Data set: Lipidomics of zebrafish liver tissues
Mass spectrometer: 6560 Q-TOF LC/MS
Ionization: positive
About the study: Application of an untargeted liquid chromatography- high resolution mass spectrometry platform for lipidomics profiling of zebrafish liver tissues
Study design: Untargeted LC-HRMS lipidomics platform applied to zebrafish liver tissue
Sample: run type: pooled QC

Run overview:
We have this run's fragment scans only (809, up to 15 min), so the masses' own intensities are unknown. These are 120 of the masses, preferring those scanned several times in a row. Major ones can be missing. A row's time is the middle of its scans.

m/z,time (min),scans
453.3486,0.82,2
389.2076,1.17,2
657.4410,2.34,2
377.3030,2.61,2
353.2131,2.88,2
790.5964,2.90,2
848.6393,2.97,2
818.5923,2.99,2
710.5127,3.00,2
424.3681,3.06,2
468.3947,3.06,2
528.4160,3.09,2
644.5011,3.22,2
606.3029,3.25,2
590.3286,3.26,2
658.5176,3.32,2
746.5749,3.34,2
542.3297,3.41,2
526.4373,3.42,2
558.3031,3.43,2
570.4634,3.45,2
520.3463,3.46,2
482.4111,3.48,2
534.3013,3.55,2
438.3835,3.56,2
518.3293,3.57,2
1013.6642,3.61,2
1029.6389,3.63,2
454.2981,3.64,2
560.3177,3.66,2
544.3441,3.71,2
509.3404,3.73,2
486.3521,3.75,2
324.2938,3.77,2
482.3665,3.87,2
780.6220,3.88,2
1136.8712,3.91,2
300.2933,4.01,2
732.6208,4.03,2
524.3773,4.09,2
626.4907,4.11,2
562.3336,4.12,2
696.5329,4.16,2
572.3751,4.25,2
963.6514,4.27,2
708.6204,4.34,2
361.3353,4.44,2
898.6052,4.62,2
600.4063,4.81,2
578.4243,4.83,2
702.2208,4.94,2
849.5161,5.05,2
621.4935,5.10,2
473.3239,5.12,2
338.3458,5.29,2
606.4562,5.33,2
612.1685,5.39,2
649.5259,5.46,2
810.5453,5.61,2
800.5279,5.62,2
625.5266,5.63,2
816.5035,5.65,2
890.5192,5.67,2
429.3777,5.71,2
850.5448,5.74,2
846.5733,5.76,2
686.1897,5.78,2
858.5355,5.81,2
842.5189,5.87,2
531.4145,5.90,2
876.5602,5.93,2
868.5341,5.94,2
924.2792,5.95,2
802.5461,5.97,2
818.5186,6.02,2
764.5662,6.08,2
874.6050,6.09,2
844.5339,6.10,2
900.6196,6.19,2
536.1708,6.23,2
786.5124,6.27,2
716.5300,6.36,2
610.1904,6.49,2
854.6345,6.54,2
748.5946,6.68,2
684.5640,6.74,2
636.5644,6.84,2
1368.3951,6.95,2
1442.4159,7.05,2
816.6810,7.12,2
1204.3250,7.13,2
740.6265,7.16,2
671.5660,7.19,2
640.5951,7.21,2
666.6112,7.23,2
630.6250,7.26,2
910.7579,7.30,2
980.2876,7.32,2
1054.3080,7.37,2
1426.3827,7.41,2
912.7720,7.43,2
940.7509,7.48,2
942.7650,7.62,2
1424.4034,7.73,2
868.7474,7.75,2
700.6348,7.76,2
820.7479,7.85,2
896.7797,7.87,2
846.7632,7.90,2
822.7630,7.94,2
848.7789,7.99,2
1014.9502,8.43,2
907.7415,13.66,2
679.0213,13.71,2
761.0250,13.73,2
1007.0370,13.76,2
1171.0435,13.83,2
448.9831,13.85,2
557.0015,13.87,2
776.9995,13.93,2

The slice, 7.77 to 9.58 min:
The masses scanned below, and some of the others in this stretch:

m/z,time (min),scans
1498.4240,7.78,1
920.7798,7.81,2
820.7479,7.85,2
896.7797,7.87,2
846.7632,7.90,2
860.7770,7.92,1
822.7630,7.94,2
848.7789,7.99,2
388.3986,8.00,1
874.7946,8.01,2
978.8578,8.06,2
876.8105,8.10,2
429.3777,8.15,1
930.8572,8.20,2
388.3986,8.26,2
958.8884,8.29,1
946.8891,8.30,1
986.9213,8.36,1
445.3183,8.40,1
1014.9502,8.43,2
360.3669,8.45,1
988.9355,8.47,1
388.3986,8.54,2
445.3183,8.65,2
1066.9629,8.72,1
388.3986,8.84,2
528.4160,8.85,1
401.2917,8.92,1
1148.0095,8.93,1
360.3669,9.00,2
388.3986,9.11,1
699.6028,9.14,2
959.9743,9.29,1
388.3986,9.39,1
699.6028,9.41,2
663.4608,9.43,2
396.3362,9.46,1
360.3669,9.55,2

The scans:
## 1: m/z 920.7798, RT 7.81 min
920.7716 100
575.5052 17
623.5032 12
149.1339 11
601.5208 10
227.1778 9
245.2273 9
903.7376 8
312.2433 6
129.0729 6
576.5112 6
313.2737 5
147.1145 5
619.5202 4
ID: Composition C59H102NO6+; not identified further. (p = 1.00). Likely class: Glycerolipids.
Peaks: 227.1778: C17H23+; 245.2273: C18H29+; 312.2433: C22H32O+•; 313.2737: C19H37O3+; 619.5202: C38H69NO5+•; 623.5032: C41H67O4+; 903.7376: C59H99O6+ (NH3 lost); 920.7716: C59H102NO6+ (precursor)

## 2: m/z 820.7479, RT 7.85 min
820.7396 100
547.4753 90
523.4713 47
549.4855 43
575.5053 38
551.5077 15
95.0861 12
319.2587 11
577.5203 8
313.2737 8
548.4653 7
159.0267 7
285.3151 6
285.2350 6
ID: Level 3: TG 48:2 | C51H94O6 | [M+NH4]+. Only the total of carbons and double bonds is known.
Peaks: 95.0861: C7H11+; 285.3151: C19H41O+; 313.2737: C19H37O3+; 523.4713: C33H63O4+; 548.4653: C34H62NO4+; 549.4855: C35H65O4+; 575.5053: C37H67O4+; 577.5203: C37H69O4+; 820.7396: C51H98NO6+ (precursor)

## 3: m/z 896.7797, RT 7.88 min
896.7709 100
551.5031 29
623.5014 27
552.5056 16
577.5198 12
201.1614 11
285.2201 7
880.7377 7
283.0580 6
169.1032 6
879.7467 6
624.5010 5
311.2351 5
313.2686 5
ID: Composition C57H102NO6+; not identified further. (p = 0.97). Likely class: Glycerolipids.
Peaks: 285.2201: C20H29O+; 311.2351: C22H31O+; 551.5031: C35H67O4+; 577.5198: C37H69O4+; 623.5014: C41H67O4+; 624.5010: C40H66NO4+; 879.7467: C57H99O6+ (NH3 lost); 880.7377: C56H98NO6+ (CH4 lost); 896.7709: C57H102NO6+ (precursor)

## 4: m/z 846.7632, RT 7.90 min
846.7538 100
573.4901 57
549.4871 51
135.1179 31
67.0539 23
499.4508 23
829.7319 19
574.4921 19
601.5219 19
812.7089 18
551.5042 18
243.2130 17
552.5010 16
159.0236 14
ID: Composition C53H100NO6+; not identified further. (p = 1.00). Likely class: Glycerolipids.
Peaks: 67.0539: C5H7+; 499.4508: C34H59O2+; 549.4871: C35H65O4+; 551.5042: C35H67O4+; 552.5010: C34H66NO4+; 573.4901: C37H65O4+; 601.5219: C39H69O4+; 812.7089: C52H94NO5+; 829.7319: C53H97O6+ (NH3 lost); 846.7538: C53H100NO6+ (precursor)

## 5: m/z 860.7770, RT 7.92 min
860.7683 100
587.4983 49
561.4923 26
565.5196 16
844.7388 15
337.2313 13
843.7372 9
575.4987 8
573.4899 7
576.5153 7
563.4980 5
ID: Composition C54H102NO6+; not identified further. (p = 0.99). Likely class: Glycerolipids.
Peaks: 565.5196: C36H69O4+; 573.4899: C37H65O4+; 576.5153: C33H70NO6+; 843.7372: C54H99O6+ (NH3 lost); 844.7388: C53H98NO6+ (CH4 lost); 860.7683: C54H102NO6+ (precursor)

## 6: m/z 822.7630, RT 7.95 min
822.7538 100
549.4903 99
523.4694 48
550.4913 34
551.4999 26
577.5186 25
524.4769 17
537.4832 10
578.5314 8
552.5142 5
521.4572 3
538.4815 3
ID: Level 3: TG 48:1 | C51H96O6 | [M+NH4]+. Only the total of carbons and double bonds is known.
Peaks: 523.4694: C33H63O4+; 549.4903: C35H65O4+; 551.4999: C35H67O4+; 577.5186: C37H69O4+; 822.7538: C51H100NO6+ (precursor)

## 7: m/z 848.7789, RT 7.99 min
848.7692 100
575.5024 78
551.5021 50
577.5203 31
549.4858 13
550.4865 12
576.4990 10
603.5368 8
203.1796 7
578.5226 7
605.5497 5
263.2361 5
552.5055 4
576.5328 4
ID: Lipid: TG 50:2 (C53H98O6, [M+NH4]+). Sum composition; the individual chains are not resolved.
Peaks: 203.1796: C15H23+; 263.2361: C18H31O+; 549.4858: C35H65O4+; 551.5021: C35H67O4+; 575.5024: C37H67O4+; 576.4990: C36H66NO4+; 576.5328: C37H70NO3+; 577.5203: C37H69O4+; 603.5368: C39H71O4+; 605.5497: C39H73O4+; 848.7692: C53H102NO6+ (precursor)

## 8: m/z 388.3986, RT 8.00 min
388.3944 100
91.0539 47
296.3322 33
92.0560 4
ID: [M]+ of C27H50N: N-Benzyldimethylstearyl ammonium, CCCCCCCCCCCCCCCCCC[N+](C)(C)Cc1ccccc1, or an isomer much like it. (p = 0.96). Likely class: Benzene and substituted derivatives.
Peaks: 91.0539: C7H7+; 296.3322: C20H42N+ (C7H8 lost); 388.3944: C27H50N+ (precursor)

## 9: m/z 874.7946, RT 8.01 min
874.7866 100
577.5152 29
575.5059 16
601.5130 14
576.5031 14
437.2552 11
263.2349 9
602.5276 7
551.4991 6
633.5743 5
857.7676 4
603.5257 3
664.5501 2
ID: Composition C55H104NO6+; not identified further. (p = 0.99). Likely class: Glycerolipids.
Peaks: 263.2349: C18H31O+; 551.4991: C35H67O4+; 575.5059: C37H67O4+; 577.5152: C37H69O4+; 602.5276: C39H70O4+•; 664.5501: C40H74NO6+; 874.7866: C55H104NO6+ (precursor)

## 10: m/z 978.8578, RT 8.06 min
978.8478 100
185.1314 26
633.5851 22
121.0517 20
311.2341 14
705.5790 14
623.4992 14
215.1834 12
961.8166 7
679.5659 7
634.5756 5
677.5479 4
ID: Composition C63H112NO6+; not identified further. (p = 0.98). Likely class: Glycerolipids.
Peaks: 185.1314: C14H17+; 623.4992: C41H67O4+; 634.5756: C40H76NO4+; 677.5479: C45H73O4+; 679.5659: C45H75O4+; 705.5790: C47H77O4+; 961.8166: C63H109O6+ (NH3 lost); 978.8478: C63H112NO6+ (precursor)

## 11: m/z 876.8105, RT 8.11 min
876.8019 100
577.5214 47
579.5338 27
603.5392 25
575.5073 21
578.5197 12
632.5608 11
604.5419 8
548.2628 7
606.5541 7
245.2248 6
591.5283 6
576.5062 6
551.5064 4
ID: Composition C55H106NO6+; not identified further. (p = 1.00). Likely class: Glycerolipids.
Peaks: 245.2248: C18H29+; 551.5064: C35H67O4+; 577.5214: C37H69O4+; 579.5338: C37H71O4+; 632.5608: C40H74NO4+; 876.8019: C55H106NO6+ (precursor)

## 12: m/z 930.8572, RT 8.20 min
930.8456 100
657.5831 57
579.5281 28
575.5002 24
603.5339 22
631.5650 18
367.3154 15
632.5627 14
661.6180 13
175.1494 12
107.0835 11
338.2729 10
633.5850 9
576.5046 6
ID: Composition C59H112NO6+; not identified further. (p = 1.00). Likely class: Glycerolipids.
Peaks: 575.5002: C37H67O4+; 603.5339: C39H71O4+; 631.5650: C41H75O4+; 632.5627: C40H74NO4+; 633.5850: C41H77O4+; 657.5831: C43H77O4+; 930.8456: C59H112NO6+ (precursor)

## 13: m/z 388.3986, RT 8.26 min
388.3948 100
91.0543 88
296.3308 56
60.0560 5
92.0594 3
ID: [M]+ of C27H50N: N-Benzyldimethylstearyl ammonium, CCCCCCCCCCCCCCCCCC[N+](C)(C)Cc1ccccc1, or an isomer much like it. (p = 0.96). Likely class: Benzene and substituted derivatives.
Peaks: 91.0543: C7H7+; 296.3308: C20H42N+ (C7H8 lost); 388.3948: C27H50N+ (precursor)

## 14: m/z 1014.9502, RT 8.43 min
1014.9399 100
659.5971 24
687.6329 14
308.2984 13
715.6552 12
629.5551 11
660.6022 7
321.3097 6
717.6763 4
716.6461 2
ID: Composition C65H124NO6+; not identified further. (p = 0.99). Likely class: Glycerolipids.
Peaks: 659.5971: C43H79O4+; 715.6552: C47H87O4+; 717.6763: C47H89O4+; 1014.9399: C65H124NO6+ (precursor)

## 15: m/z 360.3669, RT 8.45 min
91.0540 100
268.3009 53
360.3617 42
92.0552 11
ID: [M]+ of C25H46N: Cetalkonium, CCCCCCCCCCCCCCCC[N+](C)(C)Cc1ccccc1, or an isomer much like it. (p = 0.95). Likely class: Benzene and substituted derivatives.
Peaks: 91.0540: C7H7+; 268.3009: C18H38N+ (C7H8 lost); 360.3617: C25H46N+ (precursor)

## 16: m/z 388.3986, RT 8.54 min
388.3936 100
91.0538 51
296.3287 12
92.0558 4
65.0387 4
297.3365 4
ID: [M]+ of C27H50N: N-Benzyldimethylstearyl ammonium, CCCCCCCCCCCCCCCCCC[N+](C)(C)Cc1ccccc1, or an isomer much like it. (p = 0.95). Likely class: Benzene and substituted derivatives.
Peaks: 65.0387: C5H5+; 91.0538: C7H7+; 388.3936: C27H50N+ (precursor)

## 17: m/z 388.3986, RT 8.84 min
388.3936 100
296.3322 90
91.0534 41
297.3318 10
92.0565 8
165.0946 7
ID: [M]+ of C27H50N: N-Benzyldimethylstearyl ammonium, CCCCCCCCCCCCCCCCCC[N+](C)(C)Cc1ccccc1, or an isomer much like it. (p = 0.96). Likely class: Benzene and substituted derivatives.
Peaks: 91.0534: C7H7+; 296.3322: C20H42N+ (C7H8 lost); 388.3936: C27H50N+ (precursor)

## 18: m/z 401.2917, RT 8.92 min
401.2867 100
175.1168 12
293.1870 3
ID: Best ion formula, uncertain: C20H42NaO6+. This ion alone may not settle the call.

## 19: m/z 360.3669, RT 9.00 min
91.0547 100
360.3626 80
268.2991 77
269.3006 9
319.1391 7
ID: [M]+ of C25H46N: Cetalkonium, CCCCCCCCCCCCCCCC[N+](C)(C)Cc1ccccc1, or an isomer much like it. (p = 0.97). Likely class: Benzene and substituted derivatives.
Peaks: 91.0547: C7H7+; 268.2991: C18H38N+ (C7H8 lost); 360.3626: C25H46N+ (precursor)

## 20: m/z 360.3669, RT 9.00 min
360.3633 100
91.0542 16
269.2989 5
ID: Likely Cetalkonium, CCCCCCCCCCCCCCCC[N+](C)(C)Cc1ccccc1 or a close isomer (C25H46N, [M]+). (p = 0.83). Likely class: Benzene and substituted derivatives. This scan alone may not settle the call.
Candidates, with the chance of each: Cetalkonium, CCCCCCCCCCCCCCCC[N+](C)(C)Cc1ccccc1 as [M]+, p=0.43; N-benzyl-7-methyl-N-(7-methyloctyl)octan-1-amine, CC(C)CCCCCCN(CCCCCCC(C)C)Cc1ccccc1 as [M+H]+, p=0.04; N-benzyl-N-methylheptadecan-1-amine, CCCCCCCCCCCCCCCCCN(C)Cc1ccccc1 as [M+H]+, p=0.04; something else, p=0.49
Peaks: 91.0542: C7H7+; 360.3633: C25H46N+ (precursor)

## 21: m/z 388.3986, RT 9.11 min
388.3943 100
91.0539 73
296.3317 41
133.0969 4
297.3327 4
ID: [M]+ of C27H50N: N-Benzyldimethylstearyl ammonium, CCCCCCCCCCCCCCCCCC[N+](C)(C)Cc1ccccc1, or an isomer much like it. (p = 0.96). Likely class: Benzene and substituted derivatives.
Peaks: 91.0539: C7H7+; 296.3317: C20H42N+ (C7H8 lost); 388.3943: C27H50N+ (precursor)

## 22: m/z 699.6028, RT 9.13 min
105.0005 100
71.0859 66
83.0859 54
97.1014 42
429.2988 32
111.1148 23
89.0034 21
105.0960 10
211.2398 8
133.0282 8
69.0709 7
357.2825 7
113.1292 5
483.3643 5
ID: Best ion formula, uncertain: C42H83O5S+. (p = 0.59).
Candidates for C42H82O5S [M+H]+, with the chance of each: octadecyl 3-(3-octadecoxy-3-oxopropyl)sulfinylpropanoate, CCCCCCCCCCCCCCCCCCOC(=O)CCS(=O)CCC(=O)OCCCCCCCCCCCCCCCCCC, p=0.09; CCCCCCCCCCCCCCCCCCOC(=O)CCSCCC(=O)OCCCCCCCCCCCCCCCCCCO (in silico), p=0.04; CC(C)CCCCCCCCCCCCCCCOC(=O)CC[S+]([O-])CCC(=O)OCCCCCCCCCCCCCCCC(C)C (in silico), p=0.04; something else, p=0.83
Peaks: 71.0859: C5H11+; 83.0859: C6H11+; 97.1014: C7H13+; 105.0005: C3H5O2S+; 133.0282: C8H5O2+; 357.2825: C21H41O2S+

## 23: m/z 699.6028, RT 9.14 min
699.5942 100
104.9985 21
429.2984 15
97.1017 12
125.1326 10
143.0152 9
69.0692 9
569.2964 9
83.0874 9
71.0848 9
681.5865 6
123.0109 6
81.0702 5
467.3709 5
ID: Losses from the precursor: H2O to 681.5865. Fragments with one fitting formula: 125.1326 C9H17+, 97.1017 C7H13+, 81.0702 C6H9+, 71.0848 C5H11+, 69.0692 C5H9+. Formula: undetermined. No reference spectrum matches.

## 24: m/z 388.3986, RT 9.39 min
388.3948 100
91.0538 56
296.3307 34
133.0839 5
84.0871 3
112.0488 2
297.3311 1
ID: [M]+ of C27H50N: N-Benzyldimethylstearyl ammonium, CCCCCCCCCCCCCCCCCC[N+](C)(C)Cc1ccccc1, or an isomer much like it. (p = 0.95). Likely class: Benzene and substituted derivatives.
Peaks: 91.0538: C7H7+; 296.3307: C20H42N+ (C7H8 lost); 388.3948: C27H50N+ (precursor)

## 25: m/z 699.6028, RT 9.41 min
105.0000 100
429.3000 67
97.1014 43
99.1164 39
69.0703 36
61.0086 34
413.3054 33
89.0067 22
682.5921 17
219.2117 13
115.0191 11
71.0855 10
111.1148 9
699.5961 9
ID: Fragments with one fitting formula: 99.1164 C7H15+, 97.1014 C7H13+, 71.0855 C5H11+, 69.0703 C5H9+. Formula: undetermined. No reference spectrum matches.

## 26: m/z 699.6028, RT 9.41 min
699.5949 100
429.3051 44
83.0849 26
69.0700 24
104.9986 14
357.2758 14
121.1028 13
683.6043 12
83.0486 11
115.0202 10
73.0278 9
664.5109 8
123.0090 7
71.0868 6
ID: Fragments with one fitting formula: 83.0849 C6H11+, 73.0278 C3H5O2+, 69.0700 C5H9+. Formula: undetermined. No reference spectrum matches.

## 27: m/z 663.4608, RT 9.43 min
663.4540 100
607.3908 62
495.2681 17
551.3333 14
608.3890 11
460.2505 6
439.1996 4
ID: [M+H]+ of C42H63O4P, probably Tris(2,4-di-tert-butylphenyl)phosphate, CC(C)(C)c1ccc(OP(=O)(Oc2ccc(C(C)(C)C)cc2C(C)(C)C)Oc2ccc(C(C)(C)C)cc2C(C)(C)C)c(C(C)(C)C)c1. (p = 0.86). Likely class: Organic phosphoric acids and derivatives.
Candidates for C42H63O4P [M+H]+, with the chance of each: Tris(2,4-di-tert-butylphenyl)phosphate, CC(C)(C)c1ccc(OP(=O)(Oc2ccc(C(C)(C)C)cc2C(C)(C)C)Oc2ccc(C(C)(C)C)cc2C(C)(C)C)c(C(C)(C)C)c1, p=0.86; something else, p=0.14
Peaks: 495.2681: C30H40O4P+ (C12H24 lost); 607.3908: C38H56O4P+ (C4H8 lost); 663.4540: C42H64O4P+ (precursor)

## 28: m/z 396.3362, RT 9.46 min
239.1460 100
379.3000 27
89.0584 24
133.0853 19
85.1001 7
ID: Composition C20H46NO6+; not identified further. This scan alone may not settle the call. Much of the strong signal is not assigned to this ion.

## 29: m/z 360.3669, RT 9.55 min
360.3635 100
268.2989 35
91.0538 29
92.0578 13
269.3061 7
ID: [M]+ of C25H46N: Cetalkonium, CCCCCCCCCCCCCCCC[N+](C)(C)Cc1ccccc1, or an isomer much like it. (p = 0.97). Likely class: Benzene and substituted derivatives.
Peaks: 91.0538: C7H7+; 268.2989: C18H38N+ (C7H8 lost); 360.3635: C25H46N+ (precursor)

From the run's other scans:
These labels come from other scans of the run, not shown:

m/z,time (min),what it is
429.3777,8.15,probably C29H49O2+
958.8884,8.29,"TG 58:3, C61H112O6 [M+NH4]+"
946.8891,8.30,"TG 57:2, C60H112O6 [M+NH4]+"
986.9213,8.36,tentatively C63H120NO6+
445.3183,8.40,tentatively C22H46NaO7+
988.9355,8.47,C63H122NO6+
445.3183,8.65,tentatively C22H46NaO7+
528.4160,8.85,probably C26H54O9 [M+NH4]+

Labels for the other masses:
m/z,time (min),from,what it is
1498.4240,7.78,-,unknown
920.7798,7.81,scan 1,C59H102NO6+
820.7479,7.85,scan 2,"TG 48:2, C51H94O6 [M+NH4]+"
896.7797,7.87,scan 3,C57H102NO6+
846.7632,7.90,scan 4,C53H100NO6+
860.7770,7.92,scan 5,C54H102NO6+
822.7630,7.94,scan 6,"TG 48:1, C51H96O6 [M+NH4]+"
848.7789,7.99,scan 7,"TG 50:2, C53H98O6 [M+NH4]+"
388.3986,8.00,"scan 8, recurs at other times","N-Benzyldimethylstearyl ammonium or an isomer, C27H50N [M]+, usually a lab contaminant (perhaps background, or a peak's tail)"
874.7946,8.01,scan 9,C55H104NO6+
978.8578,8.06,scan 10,C63H112NO6+
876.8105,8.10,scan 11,C55H106NO6+
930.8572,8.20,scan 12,C59H112NO6+
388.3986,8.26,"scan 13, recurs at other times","N-Benzyldimethylstearyl ammonium or an isomer, C27H50N [M]+, usually a lab contaminant (perhaps background, or a peak's tail)"
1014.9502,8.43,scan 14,C65H124NO6+
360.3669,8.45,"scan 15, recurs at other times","Cetalkonium or an isomer, C25H46N [M]+, usually a lab contaminant (perhaps background, or a peak's tail)"
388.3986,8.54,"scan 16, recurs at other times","N-Benzyldimethylstearyl ammonium or an isomer, C27H50N [M]+, usually a lab contaminant (perhaps background, or a peak's tail)"
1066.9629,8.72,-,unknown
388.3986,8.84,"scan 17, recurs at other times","N-Benzyldimethylstearyl ammonium or an isomer, C27H50N [M]+, usually a lab contaminant (perhaps background, or a peak's tail)"
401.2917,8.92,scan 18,tentatively C20H42NaO6+
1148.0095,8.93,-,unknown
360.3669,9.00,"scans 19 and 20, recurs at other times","Cetalkonium or an isomer, C25H46N [M]+, usually a lab contaminant (perhaps background, or a peak's tail)"
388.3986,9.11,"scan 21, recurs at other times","N-Benzyldimethylstearyl ammonium or an isomer, C27H50N [M]+, usually a lab contaminant (perhaps background, or a peak's tail)"
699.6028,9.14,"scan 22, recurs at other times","tentatively C42H83O5S+ (perhaps background, or a peak's tail)"
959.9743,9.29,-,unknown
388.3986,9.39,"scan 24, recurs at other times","N-Benzyldimethylstearyl ammonium or an isomer, C27H50N [M]+, usually a lab contaminant (perhaps background, or a peak's tail)"
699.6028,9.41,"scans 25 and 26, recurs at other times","unknown (perhaps background, or a peak's tail)"
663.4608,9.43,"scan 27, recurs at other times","likely Tris(2,4-di-tert-butylphenyl)phosphate, C42H63O4P [M+H]+, usually a lab contaminant (perhaps background, or a peak's tail)"
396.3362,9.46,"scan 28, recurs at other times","probably C20H46NO6+ (the spectrum may be mixed) (perhaps background, or a peak's tail)"
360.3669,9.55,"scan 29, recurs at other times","Cetalkonium or an isomer, C25H46N [M]+, usually a lab contaminant (perhaps background, or a peak's tail)"